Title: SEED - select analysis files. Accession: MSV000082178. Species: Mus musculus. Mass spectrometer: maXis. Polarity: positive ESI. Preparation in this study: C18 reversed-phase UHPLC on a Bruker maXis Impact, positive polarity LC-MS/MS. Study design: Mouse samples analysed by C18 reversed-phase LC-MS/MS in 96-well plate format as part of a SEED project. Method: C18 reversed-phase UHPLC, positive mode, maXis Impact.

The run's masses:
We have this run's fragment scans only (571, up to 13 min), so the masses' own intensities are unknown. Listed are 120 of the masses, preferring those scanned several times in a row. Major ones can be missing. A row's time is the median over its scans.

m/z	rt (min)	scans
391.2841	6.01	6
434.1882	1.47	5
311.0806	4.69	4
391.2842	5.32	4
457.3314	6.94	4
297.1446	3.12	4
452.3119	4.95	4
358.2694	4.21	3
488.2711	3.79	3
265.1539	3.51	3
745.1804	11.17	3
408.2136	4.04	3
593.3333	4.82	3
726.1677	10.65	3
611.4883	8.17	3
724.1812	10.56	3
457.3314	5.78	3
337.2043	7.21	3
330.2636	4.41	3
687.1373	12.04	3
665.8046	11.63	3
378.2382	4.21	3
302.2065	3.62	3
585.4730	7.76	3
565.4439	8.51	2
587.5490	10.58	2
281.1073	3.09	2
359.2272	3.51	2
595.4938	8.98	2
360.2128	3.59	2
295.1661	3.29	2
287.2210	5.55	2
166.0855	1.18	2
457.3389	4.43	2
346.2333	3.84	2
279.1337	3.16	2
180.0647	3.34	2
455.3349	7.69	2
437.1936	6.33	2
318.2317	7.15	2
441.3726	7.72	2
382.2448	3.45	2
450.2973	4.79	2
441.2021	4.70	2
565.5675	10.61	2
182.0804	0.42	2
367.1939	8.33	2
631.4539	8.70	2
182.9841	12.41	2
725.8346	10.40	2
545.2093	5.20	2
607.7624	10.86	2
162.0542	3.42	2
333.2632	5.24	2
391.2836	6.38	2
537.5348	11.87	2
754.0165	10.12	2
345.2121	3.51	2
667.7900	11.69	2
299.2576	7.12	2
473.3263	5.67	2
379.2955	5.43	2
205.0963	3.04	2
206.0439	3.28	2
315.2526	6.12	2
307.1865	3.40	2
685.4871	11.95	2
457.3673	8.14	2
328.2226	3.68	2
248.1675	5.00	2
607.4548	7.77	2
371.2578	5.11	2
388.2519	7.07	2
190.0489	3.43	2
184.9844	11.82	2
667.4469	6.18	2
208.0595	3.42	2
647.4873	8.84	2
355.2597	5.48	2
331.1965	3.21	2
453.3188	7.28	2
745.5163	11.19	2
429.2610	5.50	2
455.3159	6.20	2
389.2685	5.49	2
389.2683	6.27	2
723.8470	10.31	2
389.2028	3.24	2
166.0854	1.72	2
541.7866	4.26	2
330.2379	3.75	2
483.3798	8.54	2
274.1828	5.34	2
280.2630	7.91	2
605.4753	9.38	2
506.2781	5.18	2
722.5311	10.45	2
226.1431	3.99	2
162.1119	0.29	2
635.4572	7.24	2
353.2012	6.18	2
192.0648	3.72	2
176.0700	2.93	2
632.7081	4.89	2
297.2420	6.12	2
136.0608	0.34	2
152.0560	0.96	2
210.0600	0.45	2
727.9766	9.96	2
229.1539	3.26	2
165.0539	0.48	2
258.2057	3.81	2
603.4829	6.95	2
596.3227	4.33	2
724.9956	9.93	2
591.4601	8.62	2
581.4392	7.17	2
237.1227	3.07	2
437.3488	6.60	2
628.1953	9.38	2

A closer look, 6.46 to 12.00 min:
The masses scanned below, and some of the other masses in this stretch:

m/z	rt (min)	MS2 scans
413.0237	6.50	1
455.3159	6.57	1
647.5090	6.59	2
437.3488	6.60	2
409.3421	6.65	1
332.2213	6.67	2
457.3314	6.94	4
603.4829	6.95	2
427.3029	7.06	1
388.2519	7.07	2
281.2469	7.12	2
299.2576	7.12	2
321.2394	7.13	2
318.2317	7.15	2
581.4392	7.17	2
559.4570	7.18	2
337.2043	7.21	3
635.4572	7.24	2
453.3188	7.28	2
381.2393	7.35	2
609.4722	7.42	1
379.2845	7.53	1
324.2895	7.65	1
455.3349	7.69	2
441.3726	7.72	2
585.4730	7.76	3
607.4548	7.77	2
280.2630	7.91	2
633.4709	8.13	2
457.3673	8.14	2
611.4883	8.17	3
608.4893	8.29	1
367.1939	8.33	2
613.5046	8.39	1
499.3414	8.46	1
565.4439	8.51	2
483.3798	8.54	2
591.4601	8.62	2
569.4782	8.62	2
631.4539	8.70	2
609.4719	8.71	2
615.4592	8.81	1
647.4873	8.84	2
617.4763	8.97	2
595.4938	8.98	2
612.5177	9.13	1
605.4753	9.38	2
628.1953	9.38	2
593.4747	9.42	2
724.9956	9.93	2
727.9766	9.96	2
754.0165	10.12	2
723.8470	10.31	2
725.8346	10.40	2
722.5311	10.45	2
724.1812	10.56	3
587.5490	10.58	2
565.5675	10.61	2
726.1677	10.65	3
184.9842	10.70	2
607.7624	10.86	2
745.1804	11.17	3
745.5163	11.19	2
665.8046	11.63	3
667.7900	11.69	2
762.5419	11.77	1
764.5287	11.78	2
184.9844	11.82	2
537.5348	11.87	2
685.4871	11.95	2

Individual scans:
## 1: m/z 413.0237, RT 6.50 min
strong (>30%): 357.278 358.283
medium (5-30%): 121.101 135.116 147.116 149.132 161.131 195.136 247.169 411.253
By mass alone: 161.131 C12H17+, 149.132 C11H17+, 147.116 C11H15+, 135.116 C10H15+, 121.101 C9H13+. No confident formula. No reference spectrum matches.

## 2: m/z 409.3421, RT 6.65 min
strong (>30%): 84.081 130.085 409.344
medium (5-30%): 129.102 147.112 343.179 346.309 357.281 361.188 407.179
Ion C24H45N2O3+, likely [M+H]+ of C24H44N2O3; structure open. Estimated probability 0.78. Likely class: Carboxylic acids and derivatives.
Annotated peaks:
  409.344 C24H45N2O3+ (precursor)
  346.309 C23H40NO+
  147.112 C6H15N2O2+
  130.085 C6H12NO2+
  129.102 C6H13N2O+
  84.081 C5H10N+

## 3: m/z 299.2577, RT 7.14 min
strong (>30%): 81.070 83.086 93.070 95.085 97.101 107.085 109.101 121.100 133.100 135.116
A weak lead: FA 18:1;O, C18H34O3, [M+H]+. Estimated probability 0.51.
Annotated peaks:
  135.116 C10H15+
  133.100 C10H13+
  121.100 C9H13+
  109.101 C8H13+
  107.085 C8H11+
  97.101 C7H13+
  95.085 C7H11+
  93.070 C7H9+
  83.086 C6H11+
  81.070 C6H9+

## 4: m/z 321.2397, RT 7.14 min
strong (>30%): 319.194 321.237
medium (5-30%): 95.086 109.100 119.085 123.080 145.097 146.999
Elutes with scan 3, and the two masses fit one molecule, C18H34O3, as [M+H]+ there and [M+Na]+ here. That would make the ion C18H34NaO3+.

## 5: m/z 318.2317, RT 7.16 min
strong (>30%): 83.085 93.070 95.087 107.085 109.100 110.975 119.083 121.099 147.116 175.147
By mass alone: 109.100 C8H13+, 107.085 C8H11+, 93.070 C7H9+, 83.085 C6H11+. No confident formula. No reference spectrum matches.

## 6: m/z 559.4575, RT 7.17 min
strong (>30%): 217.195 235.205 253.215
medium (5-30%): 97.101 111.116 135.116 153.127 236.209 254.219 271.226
Tentative composition C32H63O7+. Estimated probability 0.53.
Annotated peaks:
  271.226 C16H31O3+
  253.215 C16H29O2+
  235.205 C16H27O+
  217.195 C16H25+
  153.127 C10H17O+
  135.116 C10H15+
  111.116 C8H15+
  97.101 C7H13+
Possible structures for C32H62O7 [M+H]+ (probability):
  O=C(O)CCCCCCCCC(O)CCCCCCOC(=O)CCCCCCCCC(O)CCCCCCO 0.07
  O=C(O)CCCCCCCCC(CCCCCCO)OC(=O)CCCCCCCCC(O)CCCCCCO 0.06
  something else 0.87

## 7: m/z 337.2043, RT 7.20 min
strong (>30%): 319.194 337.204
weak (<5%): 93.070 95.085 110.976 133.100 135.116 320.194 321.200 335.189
Tentative composition C19H30ClN2O+. A better scan would help confirm this.

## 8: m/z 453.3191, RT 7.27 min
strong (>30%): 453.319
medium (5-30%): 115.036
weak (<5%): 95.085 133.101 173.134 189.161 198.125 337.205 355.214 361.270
[M+Na]+ of C24H46O6; a weak lead is Sorbitan stearate, CCCCCCCCCCCCCCCCCC(=O)OCC(O)C1OCC(O)C1O or something close to it. Estimated probability 0.58. Likely class: Fatty Acyls. A better scan would help confirm this.
Annotated peaks:
  453.319 C24H46NaO6+ (precursor)
  361.270 C21H38NaO3+
  133.101 C10H13+
  115.036 C3H8NaO3+
  95.085 C7H11+

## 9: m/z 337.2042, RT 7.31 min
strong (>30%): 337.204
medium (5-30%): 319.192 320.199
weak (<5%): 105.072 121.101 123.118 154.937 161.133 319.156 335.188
Mass differences fit H2O to 319.192. By mass alone: 121.101 C9H13+. Ranked ion formulas (unconfirmed): C16H33O5S+, score 0.16. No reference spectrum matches.

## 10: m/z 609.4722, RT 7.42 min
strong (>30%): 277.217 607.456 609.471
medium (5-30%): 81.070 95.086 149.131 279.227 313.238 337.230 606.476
Tentative composition C36H65O7+. This ion alone may not settle the call.

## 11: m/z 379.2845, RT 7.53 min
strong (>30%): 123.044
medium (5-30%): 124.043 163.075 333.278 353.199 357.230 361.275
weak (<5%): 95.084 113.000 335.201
Ranked ion formulas (unconfirmed): C23H39O4+, score 0.95. If C23H39O4+: peaks explained: 333.278 C22H37O2+, 163.075 C10H11O2+, 123.044 C7H7O2+. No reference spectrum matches.

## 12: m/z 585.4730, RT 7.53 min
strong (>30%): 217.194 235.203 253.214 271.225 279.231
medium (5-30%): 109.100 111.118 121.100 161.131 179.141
Tentative composition C34H65O7+.
Annotated peaks:
  279.231 C18H31O2+
  271.225 C16H31O3+
  253.214 C16H29O2+
  235.203 C16H27O+
  217.194 C16H25+
  161.131 C12H17+
  121.100 C9H13+
  109.100 C8H13+

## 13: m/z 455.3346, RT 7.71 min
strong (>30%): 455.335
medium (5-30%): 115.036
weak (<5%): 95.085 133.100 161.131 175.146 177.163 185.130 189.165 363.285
Tentative composition C24H48NaO6+. A better scan would help confirm this. Estimated probability 0.72.
Annotated peaks:
  455.335 C24H48NaO6+ (precursor)
  363.285 C21H40NaO3+
  177.163 C13H21+
  161.131 C12H17+
  133.100 C10H13+
  115.036 C3H8NaO3+
  95.085 C7H11+

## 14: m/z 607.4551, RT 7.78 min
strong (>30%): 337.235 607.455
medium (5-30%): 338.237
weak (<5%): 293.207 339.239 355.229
Tentative composition C34H64NaO7+.
Annotated peaks:
  607.455 C34H64NaO7+ (precursor)
  293.207 C16H30NaO3+

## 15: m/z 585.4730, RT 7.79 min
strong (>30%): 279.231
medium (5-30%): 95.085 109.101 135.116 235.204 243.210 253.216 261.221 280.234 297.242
Tentative composition C34H65O7+.
Annotated peaks:
  297.242 C18H33O3+
  279.231 C18H31O2+
  261.221 C18H29O+
  253.216 C16H29O2+
  243.210 C18H27+
  235.204 C16H27O+
  135.116 C10H15+
  109.101 C8H13+
  95.085 C7H11+

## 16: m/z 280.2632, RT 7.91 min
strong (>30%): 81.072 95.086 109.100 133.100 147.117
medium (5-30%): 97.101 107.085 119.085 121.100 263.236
A weak lead: FA 18:2 amide, C18H33NO, [M+H]+. Estimated probability 0.65.
Annotated peaks:
  263.236 C18H31O+
  147.117 C11H15+
  133.100 C10H13+
  121.100 C9H13+
  119.085 C9H11+
  109.100 C8H13+
  107.085 C8H11+
  97.101 C7H13+
  95.086 C7H11+

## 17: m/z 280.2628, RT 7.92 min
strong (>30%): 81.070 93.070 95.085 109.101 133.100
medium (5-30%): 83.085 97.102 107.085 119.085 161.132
A weak lead: FA 18:2 amide, C18H33NO, [M+H]+. Estimated probability 0.65.
Annotated peaks:
  133.100 C10H13+
  119.085 C9H11+
  109.101 C8H13+
  107.085 C8H11+
  97.102 C7H13+
  95.085 C7H11+
  93.070 C7H9+
  83.085 C6H11+
  81.070 C6H9+

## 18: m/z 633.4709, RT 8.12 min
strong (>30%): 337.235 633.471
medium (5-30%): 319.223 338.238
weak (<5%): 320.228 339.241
Ion C36H66NaO7+, likely [M+Na]+ of C36H66O7; structure open. Estimated probability 0.71.
Annotated peaks:
  633.471 C36H66NaO7+ (precursor)
  319.223 C18H32NaO3+
Possible structures for C36H66O7 [M+Na]+ (probability):
  CCCCCC=CCC(O)C(O)CCCCCCCC(=O)OC(CCCCCCCC(=O)O)C(O)CC=CCCCCC (in silico) 0.06
  CCCCCC=CCC(O)C(O)CCCCCCCC(=O)OC(CC=CCCCCC)C(O)CCCCCCCC(=O)O (in silico) 0.03
  CCCCCCC(O)CC=CCCCCCCC(O)C(=O)OC(CCCCCCC=CCC(O)CCCCCC)C(=O)O (in silico) 0.03
  something else 0.88

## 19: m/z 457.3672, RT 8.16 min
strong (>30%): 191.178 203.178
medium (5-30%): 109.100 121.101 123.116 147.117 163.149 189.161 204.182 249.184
[M+H]+ of C30H48O3; a weak lead is Oleanolic acid, CC1(C)CCC2(C(=O)O)CCC3(C)C(=CCC4C5(C)CCC(O)C(C)(C)C5CCC43C)C2C1 or something close to it. Estimated probability 0.68. Likely class: Prenol lipids.
Annotated peaks:
  249.184 C16H25O2+
  203.178 C15H23+
  191.178 C14H23+
  147.117 C11H15+
  123.116 C9H15+
  121.101 C9H13+
  109.100 C8H13+
Possible structures for C30H48O3 [M+H]+ (probability):
  Oleanolic acid, CC1(C)CCC2(C(=O)O)CCC3(C)C(=CCC4C5(C)CCC(O)C(C)(C)C5CCC43C)C2C1 0.21
  Ursolic acid, CC1CCC2(C(=O)O)CCC3(C)C(=CCC4C5(C)CCC(O)C(C)(C)C5CCC43C)C2C1C 0.12
  Katonic acid, CC1(C(=O)O)CCC2(C)CCC3(C)C(=CCC4C5(C)CCC(O)C(C)(C)C5CCC43C)C2C1 0.07
  Ursolic acid (Malol), CC1CC(C(=O)O)C2CCC3(C)C(=CCC4C5(C)CCC(O)C(C)(C)C5CCC43C)C2C1C 0.05
  Oleanolic Acid (Caryophyllin), CC1(C)CC(C(=O)O)C2CCC3(C)C(=CCC4C5(C)CCC(O)C(C)(C)C5CCC43C)C2C1 0.05
  something else 0.50

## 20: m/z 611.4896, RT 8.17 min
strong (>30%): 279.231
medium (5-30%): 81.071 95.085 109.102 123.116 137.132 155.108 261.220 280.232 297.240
Appears at about the same time as scan 18, and together they fit one molecule, C36H66O7, as [M+Na]+ there and [M+H]+ here. From this scan alone: By mass alone: 137.132 C10H17+, 123.116 C9H15+, 109.102 C8H13+, 95.085 C7H11+, 81.071 C6H9+. No confident formula. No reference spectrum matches.

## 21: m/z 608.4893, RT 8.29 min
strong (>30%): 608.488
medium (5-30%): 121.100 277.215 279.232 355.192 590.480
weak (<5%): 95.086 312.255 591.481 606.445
Tentative composition C36H66NO6+. A better scan would help confirm this.

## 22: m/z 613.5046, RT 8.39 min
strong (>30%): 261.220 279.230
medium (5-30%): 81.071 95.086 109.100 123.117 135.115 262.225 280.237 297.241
By mass alone: 123.117 C9H15+, 109.100 C8H13+, 95.086 C7H11+. No confident formula. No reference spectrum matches.

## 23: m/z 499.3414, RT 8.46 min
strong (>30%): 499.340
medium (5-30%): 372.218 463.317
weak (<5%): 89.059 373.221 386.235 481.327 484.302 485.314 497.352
Mass differences fit 2 H2O to 463.317. By mass alone: 89.059 C4H9O2+. No confident formula. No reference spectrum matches.

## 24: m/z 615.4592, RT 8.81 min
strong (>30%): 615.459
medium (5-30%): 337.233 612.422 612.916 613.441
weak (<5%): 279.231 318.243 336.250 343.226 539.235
Tentative composition C36H64NaO6+. The call may need more than this one scan.

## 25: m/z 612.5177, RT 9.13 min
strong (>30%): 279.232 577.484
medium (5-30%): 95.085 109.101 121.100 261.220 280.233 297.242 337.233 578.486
Ion C36H70NO6+, likely [M+NH4]+ of C36H66O6; structure open. Estimated probability 0.75.
Annotated peaks:
  297.242 C18H33O3+
  279.232 C18H31O2+
  261.220 C18H29O+
  121.100 C9H13+
  109.101 C8H13+
  95.085 C7H11+

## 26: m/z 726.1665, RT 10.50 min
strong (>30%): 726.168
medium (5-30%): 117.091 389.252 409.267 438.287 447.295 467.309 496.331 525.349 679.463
By mass alone: 117.091 C6H13O2+. No confident formula. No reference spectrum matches.

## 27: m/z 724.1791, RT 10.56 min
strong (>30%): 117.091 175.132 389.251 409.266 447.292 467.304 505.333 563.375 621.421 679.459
By mass alone: 117.091 C6H13O2+. No confident formula. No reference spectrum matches.

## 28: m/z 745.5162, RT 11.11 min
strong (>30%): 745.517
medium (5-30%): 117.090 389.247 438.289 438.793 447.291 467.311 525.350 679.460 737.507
No confident formula. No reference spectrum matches.

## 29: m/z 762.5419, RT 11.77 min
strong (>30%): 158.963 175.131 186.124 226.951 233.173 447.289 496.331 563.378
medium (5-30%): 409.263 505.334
No confident formula. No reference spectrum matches.

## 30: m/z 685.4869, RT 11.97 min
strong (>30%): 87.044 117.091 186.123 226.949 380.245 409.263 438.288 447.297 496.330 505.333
By mass alone: 117.091 C6H13O2+, 87.044 C4H7O2+. No confident formula. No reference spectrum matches.

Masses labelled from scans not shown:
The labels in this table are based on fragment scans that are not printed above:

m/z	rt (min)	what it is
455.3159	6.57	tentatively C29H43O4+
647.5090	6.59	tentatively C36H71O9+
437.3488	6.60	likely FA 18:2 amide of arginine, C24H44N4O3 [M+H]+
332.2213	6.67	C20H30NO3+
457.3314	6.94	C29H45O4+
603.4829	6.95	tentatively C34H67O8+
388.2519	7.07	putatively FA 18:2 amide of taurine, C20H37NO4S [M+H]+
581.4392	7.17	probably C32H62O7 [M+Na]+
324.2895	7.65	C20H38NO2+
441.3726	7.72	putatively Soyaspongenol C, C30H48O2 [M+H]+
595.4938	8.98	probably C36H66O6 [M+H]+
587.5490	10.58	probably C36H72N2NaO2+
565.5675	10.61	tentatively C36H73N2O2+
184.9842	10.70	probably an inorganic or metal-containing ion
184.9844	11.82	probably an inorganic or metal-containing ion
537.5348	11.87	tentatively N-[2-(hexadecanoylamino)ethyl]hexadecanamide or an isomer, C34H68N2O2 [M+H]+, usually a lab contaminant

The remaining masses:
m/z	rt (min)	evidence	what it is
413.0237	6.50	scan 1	no label
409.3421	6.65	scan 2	probably C24H44N2O3 [M+H]+
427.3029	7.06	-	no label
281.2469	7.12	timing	probably [M+H-H2O]+ of the molecule that gives 299.2576 (tentatively FA 18:1;O)
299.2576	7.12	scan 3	tentatively FA 18:1;O, C18H34O3 [M+H]+
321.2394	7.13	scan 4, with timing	probably [M+Na]+ of the molecule that gives 299.2576 (tentatively FA 18:1;O)
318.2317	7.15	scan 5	no label
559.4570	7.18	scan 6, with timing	probably [M+H]+ of the molecule that gives 581.4392 (C32H62O7)
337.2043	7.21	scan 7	tentatively C19H30ClN2O+
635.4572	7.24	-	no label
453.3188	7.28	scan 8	tentatively Sorbitan stearate or an isomer, C24H46O6 [M+Na]+, usually a lab contaminant
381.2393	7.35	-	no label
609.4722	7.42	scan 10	tentatively C36H65O7+
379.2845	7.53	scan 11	no label
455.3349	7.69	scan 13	tentatively C24H48NaO6+
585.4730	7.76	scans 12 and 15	tentatively C34H65O7+
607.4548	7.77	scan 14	tentatively C34H64NaO7+
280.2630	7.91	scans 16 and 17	tentatively FA 18:2 amide, C18H33NO [M+H]+
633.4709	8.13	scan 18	probably C36H66O7 [M+Na]+
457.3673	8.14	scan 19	tentatively Oleanolic acid or an isomer, C30H48O3 [M+H]+
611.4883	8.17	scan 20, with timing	probably [M+H]+ of the molecule that gives 633.4709 (C36H66O7)
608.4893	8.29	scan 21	tentatively C36H66NO6+
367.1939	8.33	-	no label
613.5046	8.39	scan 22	no label
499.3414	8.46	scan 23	no label
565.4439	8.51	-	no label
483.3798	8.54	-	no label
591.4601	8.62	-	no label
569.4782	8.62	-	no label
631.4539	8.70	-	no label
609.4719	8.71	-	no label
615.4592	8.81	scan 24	tentatively C36H64NaO6+
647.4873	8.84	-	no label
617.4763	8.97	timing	probably [M+Na]+ of the molecule that gives 595.4938 (C36H66O6)
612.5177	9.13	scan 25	probably C36H66O6 [M+NH4]+
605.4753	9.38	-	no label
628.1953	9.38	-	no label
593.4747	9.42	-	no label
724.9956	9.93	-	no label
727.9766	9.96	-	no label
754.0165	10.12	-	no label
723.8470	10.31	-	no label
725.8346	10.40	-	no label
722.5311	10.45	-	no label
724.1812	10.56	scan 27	no label
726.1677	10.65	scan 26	no label
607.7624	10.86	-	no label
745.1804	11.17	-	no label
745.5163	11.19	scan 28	no label
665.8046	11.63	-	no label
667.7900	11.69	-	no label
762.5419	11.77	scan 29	no label
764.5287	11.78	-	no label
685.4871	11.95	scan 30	no label

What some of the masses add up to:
- At 7.12 min, 3 masses probably come from one molecule, tentatively FA 18:1;O (C18H34O3): 299.2576 [M+H]+, 321.2394 [M+Na]+ and 281.2469 [M+H-H2O]+.
- At 7.17 min, 2 masses probably come from one molecule, C32H62O7: 581.4392 [M+Na]+ and 559.4570 [M+H]+.
- At 8.13 min, 2 masses probably come from one molecule, C36H66O7: 633.4709 [M+Na]+ and 611.4883 [M+H]+.
- At 8.98 min, 2 masses probably come from one molecule, C36H66O6: 595.4938 [M+H]+ and 617.4763 [M+Na]+.